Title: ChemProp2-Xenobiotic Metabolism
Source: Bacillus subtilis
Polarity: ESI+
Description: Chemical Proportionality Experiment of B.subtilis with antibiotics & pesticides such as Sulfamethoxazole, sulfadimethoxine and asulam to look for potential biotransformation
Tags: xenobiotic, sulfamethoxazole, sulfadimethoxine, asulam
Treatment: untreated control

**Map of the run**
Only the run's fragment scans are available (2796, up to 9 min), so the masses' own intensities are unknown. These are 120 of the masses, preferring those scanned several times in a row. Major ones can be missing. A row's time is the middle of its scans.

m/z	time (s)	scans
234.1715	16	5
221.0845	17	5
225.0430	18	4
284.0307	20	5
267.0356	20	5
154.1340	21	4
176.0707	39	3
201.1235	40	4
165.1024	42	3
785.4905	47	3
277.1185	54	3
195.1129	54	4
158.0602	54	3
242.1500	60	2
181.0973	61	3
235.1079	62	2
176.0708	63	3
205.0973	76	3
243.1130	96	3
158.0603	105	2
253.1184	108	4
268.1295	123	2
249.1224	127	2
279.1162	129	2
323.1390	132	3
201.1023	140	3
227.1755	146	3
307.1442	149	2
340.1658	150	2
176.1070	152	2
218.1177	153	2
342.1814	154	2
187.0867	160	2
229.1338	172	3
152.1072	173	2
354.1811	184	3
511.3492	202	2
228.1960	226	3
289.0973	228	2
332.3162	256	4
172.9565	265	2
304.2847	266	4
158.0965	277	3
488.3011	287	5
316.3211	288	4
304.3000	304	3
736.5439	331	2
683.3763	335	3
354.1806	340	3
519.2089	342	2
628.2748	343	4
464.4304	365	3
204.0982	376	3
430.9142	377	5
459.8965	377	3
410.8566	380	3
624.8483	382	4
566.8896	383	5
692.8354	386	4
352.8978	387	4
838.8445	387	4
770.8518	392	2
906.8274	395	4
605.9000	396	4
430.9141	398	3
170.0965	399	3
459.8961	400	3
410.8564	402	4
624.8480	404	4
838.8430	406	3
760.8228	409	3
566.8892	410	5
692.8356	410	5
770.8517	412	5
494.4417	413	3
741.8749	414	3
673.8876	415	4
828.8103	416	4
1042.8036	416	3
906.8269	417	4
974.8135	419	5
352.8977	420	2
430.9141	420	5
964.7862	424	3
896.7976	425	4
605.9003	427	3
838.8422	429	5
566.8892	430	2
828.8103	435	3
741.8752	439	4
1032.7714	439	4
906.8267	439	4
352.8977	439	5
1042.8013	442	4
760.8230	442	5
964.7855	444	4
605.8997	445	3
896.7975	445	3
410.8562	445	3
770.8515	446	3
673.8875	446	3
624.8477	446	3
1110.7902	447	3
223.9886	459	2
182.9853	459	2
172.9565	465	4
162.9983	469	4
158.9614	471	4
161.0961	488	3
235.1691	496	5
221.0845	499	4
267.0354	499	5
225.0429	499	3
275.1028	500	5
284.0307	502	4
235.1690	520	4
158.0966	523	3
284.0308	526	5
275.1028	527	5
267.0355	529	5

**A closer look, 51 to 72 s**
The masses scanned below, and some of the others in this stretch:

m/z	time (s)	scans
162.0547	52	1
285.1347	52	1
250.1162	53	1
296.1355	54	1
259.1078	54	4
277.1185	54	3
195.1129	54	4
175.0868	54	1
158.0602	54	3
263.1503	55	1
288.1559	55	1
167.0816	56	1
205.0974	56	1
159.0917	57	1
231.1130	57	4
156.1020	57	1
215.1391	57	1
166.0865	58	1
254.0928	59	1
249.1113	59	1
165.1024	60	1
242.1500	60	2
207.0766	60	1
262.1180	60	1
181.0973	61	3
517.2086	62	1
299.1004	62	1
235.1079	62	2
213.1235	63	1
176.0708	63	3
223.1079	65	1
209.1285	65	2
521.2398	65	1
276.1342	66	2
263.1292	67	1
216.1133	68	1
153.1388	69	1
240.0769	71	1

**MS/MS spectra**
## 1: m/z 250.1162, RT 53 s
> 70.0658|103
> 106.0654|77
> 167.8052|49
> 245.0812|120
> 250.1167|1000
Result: C10H17N3NaO3+; most likely C10H17N3O3 as [M+Na]+. No structure assigned. Another ion of the same compound would help confirm this.
Assigned peaks:
250.1167 C10H17N3NaO3+ (precursor)
106.0654 C7H8N+
70.0658 C4H8N+

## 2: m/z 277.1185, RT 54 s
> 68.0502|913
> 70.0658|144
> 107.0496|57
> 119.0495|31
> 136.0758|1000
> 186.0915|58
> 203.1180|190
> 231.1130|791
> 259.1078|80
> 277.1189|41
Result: C14H17N2O4+; most likely C14H16N2O4 as [M+H]+. No structure assigned. Likely class: Carboxylic acids and derivatives.
Assigned peaks:
277.1189 C14H17N2O4+ (precursor)
259.1078 C14H15N2O3+ loss of H2O
231.1130 C13H15N2O2+ loss of CH2O2
203.1180 C12H15N2O+ loss of C2H2O3
186.0915 C12H12NO+ loss of C2H5NO3
136.0758 C8H10NO+
107.0496 C7H7O+
70.0658 C4H8N+
68.0502 C4H6N+

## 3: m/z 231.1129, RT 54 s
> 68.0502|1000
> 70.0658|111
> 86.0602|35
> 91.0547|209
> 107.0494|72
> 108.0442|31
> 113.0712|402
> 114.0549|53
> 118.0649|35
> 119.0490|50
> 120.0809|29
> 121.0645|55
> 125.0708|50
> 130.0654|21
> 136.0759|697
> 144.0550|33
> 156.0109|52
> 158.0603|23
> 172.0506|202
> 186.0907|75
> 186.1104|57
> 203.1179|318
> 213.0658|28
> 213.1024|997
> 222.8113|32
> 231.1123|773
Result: Ion formula C13H15N2O2+; adduct and structure open. May be an in-source fragment.
Assigned peaks:
231.1123 C13H15N2O2+ (precursor)
213.1024 C13H13N2O+ loss of H2O
203.1179 C12H15N2O+ loss of CO
186.0907 C12H12NO+ loss of CH3NO
136.0759 C8H10NO+ loss of C5H5NO
125.0708 C6H9N2O+
121.0645 C8H9O+
119.0490 C8H7O+
114.0549 C5H8NO2+
113.0712 C5H9N2O+
107.0494 C7H7O+
91.0547 C7H7+
70.0658 C4H8N+
68.0502 C4H6N+

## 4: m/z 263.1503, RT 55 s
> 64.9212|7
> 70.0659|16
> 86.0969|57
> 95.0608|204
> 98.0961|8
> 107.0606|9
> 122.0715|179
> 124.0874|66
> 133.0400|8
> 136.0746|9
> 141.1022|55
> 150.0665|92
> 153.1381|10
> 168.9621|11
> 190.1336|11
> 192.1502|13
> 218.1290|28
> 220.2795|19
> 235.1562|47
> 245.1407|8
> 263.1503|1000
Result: Ion C13H19N4O2+; neutral C13H18N4O2, RDBE 7; structure open.
Assigned peaks:
263.1503 C13H19N4O2+ (precursor)
245.1407 C13H17N4O+ loss of H2O
235.1562 C12H19N4O+ loss of CO
218.1290 C12H16N3O+ loss of CH3NO
192.1502 C11H18N3+ loss of C2HNO2
190.1336 C11H16N3+ loss of C2H3NO2
153.1381 C9H17N2+
150.0665 C7H8N3O+
141.1022 C7H13N2O+
133.0400 C7H5N2O+
124.0874 C6H10N3+
122.0715 C6H8N3+
107.0606 C6H7N2+
95.0608 C5H7N2+
86.0969 C5H12N+
70.0659 C4H8N+

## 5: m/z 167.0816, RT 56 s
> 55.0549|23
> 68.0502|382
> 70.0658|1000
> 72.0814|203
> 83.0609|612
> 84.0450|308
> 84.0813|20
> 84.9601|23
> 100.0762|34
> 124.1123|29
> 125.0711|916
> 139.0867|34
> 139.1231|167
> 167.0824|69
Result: Ion formula C8H11N2O2+; adduct and structure open.
Assigned peaks:
167.0824 C8H11N2O2+ (precursor)
125.0711 C6H9N2O+ loss of C2H2O
84.0450 C4H6NO+ loss of C4H5NO
83.0609 C4H7N2+ loss of C4H4O2
70.0658 C4H8N+ loss of C4H3NO2
68.0502 C4H6N+ loss of C4H5NO2

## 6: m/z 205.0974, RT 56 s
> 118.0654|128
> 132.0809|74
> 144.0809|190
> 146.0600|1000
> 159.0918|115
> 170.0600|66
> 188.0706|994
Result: Level 2: Tryptophan | C11H12N2O2 | [M+H]+ | c12ccccc1[nH]cc2CC(N)C(=O)O Alternative with the same formula: O=C(O)CNCc1c[nH]c2ccccc12.
Assigned peaks:
188.0706 C11H10NO2+ loss of NH3
170.0600 C11H8NO+ loss of H2O + NH3
159.0918 C10H11N2+ loss of CH2O2
146.0600 C9H8NO+ loss of C2H5NO
144.0809 C10H10N+ loss of CH3NO2
132.0809 C9H10N+ loss of C2H3NO2
118.0654 C8H8N+ loss of C3H5NO2

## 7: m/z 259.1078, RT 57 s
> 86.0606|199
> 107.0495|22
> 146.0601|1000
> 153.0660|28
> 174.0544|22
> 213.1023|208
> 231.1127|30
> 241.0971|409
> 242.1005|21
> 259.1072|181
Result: Ion formula C14H15N2O3+; adduct and structure open.
Possible structures for C14H14N2O3 [M+H]+ (probability):
O=C1C(=Cc2ccccc2)NC(=O)C2(O)CCCN12, p=14%
O=C1CCCN1C(=O)Cc1c[nH]c2ccc(O)cc12 (in silico), p=5%
other, p=81%
Assigned peaks:
259.1072 C14H15N2O3+ (precursor)
241.0971 C14H13N2O2+ loss of H2O
213.1023 C13H13N2O+ loss of CH2O2
146.0601 C9H8NO+
86.0606 C4H8NO+

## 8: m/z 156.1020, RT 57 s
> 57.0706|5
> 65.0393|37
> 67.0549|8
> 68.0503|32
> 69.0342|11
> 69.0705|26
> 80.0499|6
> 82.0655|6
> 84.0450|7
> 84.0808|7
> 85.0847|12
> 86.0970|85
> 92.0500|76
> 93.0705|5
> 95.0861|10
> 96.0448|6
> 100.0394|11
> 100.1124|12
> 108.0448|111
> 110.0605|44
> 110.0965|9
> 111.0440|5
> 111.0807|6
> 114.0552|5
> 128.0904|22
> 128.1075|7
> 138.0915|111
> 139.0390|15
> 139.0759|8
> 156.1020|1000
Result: Ion formula C8H14NO2+; adduct and structure open.
Assigned peaks:
156.1020 C8H14NO2+ (precursor)
139.0759 C8H11O2+ loss of NH3
138.0915 C8H12NO+ loss of H2O
128.1075 C7H14NO+ loss of CO
114.0552 C5H8NO2+ loss of C3H6
111.0807 C7H11O+ loss of CH3NO
111.0440 C6H7O2+ loss of C2H7N
110.0965 C7H12N+ loss of CH2O2
110.0605 C6H8NO+ loss of C2H6O
108.0448 C6H6NO+
100.1124 C6H14N+ loss of C2O2
100.0394 C4H6NO2+ loss of C4H8
96.0448 C5H6NO+ loss of C3H8O
95.0861 C7H11+ loss of CH3NO2
93.0705 C7H9+ loss of CH5NO2
92.0500 C6H6N+
86.0970 C5H12N+ loss of C3H2O2
84.0808 C5H10N+ loss of C3H4O2
84.0450 C4H6NO+ loss of C4H8O
82.0655 C5H8N+ loss of C3H6O2
80.0499 C5H6N+ loss of C3H8O2
69.0705 C5H9+ loss of C3H5NO2
69.0342 C4H5O+ loss of C4H9NO
68.0503 C4H6N+ loss of C4H8O2
67.0549 C5H7+ loss of C3H7NO2
65.0393 C5H5+ loss of C3H9NO2
57.0706 C4H9+ loss of C4H5NO2

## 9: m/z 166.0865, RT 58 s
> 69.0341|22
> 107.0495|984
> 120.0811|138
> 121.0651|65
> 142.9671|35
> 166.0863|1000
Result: C9H12NO2+; most likely C9H11NO2 as [M+H]+. No structure assigned.
Assigned peaks:
166.0863 C9H12NO2+ (precursor)
121.0651 C8H9O+ loss of CH3NO
120.0811 C8H10N+ loss of CH2O2
107.0495 C7H7O+ loss of C2H5NO

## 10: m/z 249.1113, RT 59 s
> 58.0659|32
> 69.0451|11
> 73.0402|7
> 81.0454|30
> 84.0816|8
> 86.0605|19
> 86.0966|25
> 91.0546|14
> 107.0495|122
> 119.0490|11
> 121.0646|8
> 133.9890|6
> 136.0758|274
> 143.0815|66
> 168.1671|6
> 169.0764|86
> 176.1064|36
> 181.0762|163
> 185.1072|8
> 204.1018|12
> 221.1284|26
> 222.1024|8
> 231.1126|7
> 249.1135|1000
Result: Fragments with one fitting formula: 143.0815 C6H11N2O2+, 107.0495 C7H7O+, 91.0546 C7H7+, 86.0966 C5H12N+, 86.0605 C4H8NO+. No formula scored well. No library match.

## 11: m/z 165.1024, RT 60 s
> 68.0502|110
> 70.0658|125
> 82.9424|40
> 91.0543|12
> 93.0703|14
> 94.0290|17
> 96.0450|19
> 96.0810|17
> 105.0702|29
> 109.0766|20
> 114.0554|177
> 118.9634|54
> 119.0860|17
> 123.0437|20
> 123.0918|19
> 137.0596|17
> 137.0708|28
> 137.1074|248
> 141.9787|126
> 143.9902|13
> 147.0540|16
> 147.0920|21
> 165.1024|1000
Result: Ion formula C9H13N2O+; adduct and structure open.
Assigned peaks:
165.1024 C9H13N2O+ (precursor)
147.0920 C9H11N2+ loss of H2O
137.1074 C8H13N2+ loss of CO
137.0708 C7H9N2O+ loss of C2H4
123.0918 C7H11N2+ loss of C2H2O
109.0766 C6H9N2+ loss of C3H4O
105.0702 C8H9+ loss of CH4N2O
96.0810 C6H10N+ loss of C3H3NO
96.0450 C5H6NO+ loss of C4H7N
94.0290 C5H4NO+ loss of C4H9N
93.0703 C7H9+ loss of C2H4N2O
91.0543 C7H7+ loss of C2H6N2O
70.0658 C4H8N+ loss of C5H5NO
68.0502 C4H6N+ loss of C5H7NO

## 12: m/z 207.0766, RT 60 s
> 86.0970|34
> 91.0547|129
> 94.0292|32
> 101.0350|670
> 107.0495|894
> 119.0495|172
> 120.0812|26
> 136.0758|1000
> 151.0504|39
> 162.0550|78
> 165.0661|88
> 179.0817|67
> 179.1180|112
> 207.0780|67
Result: Ion formula C10H11N2O3+; adduct and structure open.
Assigned peaks:
207.0780 C10H11N2O3+ (precursor)
179.0817 C9H11N2O2+ loss of CO
165.0661 C8H9N2O2+ loss of C2H2O
162.0550 C9H8NO2+ loss of CH3NO
136.0758 C8H10NO+ loss of C2HNO2
119.0495 C8H7O+ loss of C2H4N2O2
107.0495 C7H7O+
101.0350 C3H5N2O2+
91.0547 C7H7+

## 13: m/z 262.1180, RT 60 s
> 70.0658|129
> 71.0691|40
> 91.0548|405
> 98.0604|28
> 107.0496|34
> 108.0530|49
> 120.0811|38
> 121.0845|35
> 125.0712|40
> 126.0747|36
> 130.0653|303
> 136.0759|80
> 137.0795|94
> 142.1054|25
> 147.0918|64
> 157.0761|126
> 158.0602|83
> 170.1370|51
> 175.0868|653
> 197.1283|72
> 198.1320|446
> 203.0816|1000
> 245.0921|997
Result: C13H16N3O3+; most likely C13H15N3O3 as [M+H]+. No structure assigned.
Assigned peaks:
245.0921 C13H13N2O3+ loss of NH3
203.0816 C11H11N2O2+ loss of C2H5NO
175.0868 C10H11N2O+ loss of C3H5NO2
158.0602 C10H8NO+
157.0761 C10H9N2+
147.0918 C9H11N2+
136.0759 C8H10NO+
130.0653 C9H8N+
125.0712 C6H9N2O+
91.0548 C7H7+
70.0658 C4H8N+

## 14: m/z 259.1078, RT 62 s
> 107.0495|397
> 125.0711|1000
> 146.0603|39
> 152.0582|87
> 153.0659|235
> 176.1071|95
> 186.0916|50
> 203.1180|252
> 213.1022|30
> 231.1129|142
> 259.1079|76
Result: Ion formula C14H15N2O3+; adduct and structure open. Likely class: Carboxylic acids and derivatives.
Assigned peaks:
259.1079 C14H15N2O3+ (precursor)
231.1129 C13H15N2O2+ loss of CO
203.1180 C12H15N2O+ loss of C2O2
186.0916 C12H12NO+ loss of C2H3NO2
176.1071 C11H14NO+ loss of C3HNO2
153.0659 C7H9N2O2+
125.0711 C6H9N2O+
107.0495 C7H7O+

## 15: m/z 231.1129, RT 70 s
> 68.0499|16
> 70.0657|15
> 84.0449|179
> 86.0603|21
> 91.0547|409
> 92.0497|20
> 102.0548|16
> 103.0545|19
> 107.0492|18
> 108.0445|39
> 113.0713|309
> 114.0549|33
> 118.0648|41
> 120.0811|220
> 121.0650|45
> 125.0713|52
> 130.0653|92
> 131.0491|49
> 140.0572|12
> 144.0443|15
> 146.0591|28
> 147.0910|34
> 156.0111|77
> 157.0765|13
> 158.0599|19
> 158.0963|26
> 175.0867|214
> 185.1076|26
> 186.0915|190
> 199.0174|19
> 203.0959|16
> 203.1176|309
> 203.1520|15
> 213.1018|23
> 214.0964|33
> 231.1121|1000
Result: Ion formula C13H15N2O2+; adduct and structure open.
Assigned peaks:
231.1121 C13H15N2O2+ (precursor)
213.1018 C13H13N2O+ loss of H2O
203.1176 C12H15N2O+ loss of CO
186.0915 C12H12NO+ loss of CH3NO
185.1076 C12H13N2+ loss of CH2O2
175.0867 C10H11N2O+ loss of C3H4O
158.0963 C11H12N+ loss of C2H3NO2
158.0599 C10H8NO+ loss of C3H7NO
147.0910 C9H11N2+ loss of C4H4O2
131.0491 C9H7O+
130.0653 C9H8N+
125.0713 C6H9N2O+
121.0650 C8H9O+
120.0811 C8H10N+
118.0648 C8H8N+
114.0549 C5H8NO2+
113.0713 C5H9N2O+
108.0445 C6H6NO+
107.0492 C7H7O+
103.0545 C8H7+
92.0497 C6H6N+
91.0547 C7H7+
86.0603 C4H8NO+
84.0449 C4H6NO+
68.0499 C4H6N+

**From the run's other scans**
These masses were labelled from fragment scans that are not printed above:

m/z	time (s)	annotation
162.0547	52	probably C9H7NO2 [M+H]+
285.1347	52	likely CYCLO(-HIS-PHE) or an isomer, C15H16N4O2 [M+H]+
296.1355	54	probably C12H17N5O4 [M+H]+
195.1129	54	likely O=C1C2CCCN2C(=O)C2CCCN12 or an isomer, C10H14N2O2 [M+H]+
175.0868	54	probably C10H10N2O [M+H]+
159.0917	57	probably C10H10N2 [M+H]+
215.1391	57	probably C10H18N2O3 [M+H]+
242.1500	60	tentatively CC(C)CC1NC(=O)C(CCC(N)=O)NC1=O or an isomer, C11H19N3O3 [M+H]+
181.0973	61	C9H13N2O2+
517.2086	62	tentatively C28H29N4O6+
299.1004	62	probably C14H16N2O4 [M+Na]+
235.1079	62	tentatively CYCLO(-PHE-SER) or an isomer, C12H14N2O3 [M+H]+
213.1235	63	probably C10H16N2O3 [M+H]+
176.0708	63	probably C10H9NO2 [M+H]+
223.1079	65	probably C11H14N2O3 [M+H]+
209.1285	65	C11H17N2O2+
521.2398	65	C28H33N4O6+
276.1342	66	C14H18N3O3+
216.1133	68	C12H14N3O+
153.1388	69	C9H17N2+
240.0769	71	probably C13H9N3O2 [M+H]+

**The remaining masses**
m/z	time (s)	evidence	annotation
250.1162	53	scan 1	probably C10H17N3O3 [M+Na]+
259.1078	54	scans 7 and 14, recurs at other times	C14H15N2O3+ (perhaps background, or a peak's tail)
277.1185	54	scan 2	probably C14H16N2O4 [M+H]+
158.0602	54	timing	probably [M+H-NH3]+ of the molecule that gives 175.0868 (C10H10N2O)
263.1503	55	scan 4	C13H19N4O2+
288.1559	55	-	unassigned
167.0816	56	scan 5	C8H11N2O2+
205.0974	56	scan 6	putatively Tryptophan or an isomer, C11H12N2O2 [M+H]+
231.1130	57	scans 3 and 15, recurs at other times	C13H15N2O2+ (perhaps background, or a peak's tail)
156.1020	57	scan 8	C8H14NO2+
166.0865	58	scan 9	probably C9H11NO2 [M+H]+
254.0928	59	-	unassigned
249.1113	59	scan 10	unassigned
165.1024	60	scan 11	C9H13N2O+
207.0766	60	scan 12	C10H11N2O3+
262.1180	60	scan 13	probably C13H15N3O3 [M+H]+
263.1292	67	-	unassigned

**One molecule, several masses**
- At 54 s, 2 masses probably come from one molecule, C10H10N2O: 175.0868 [M+H]+ and 158.0602 [M+H-NH3]+.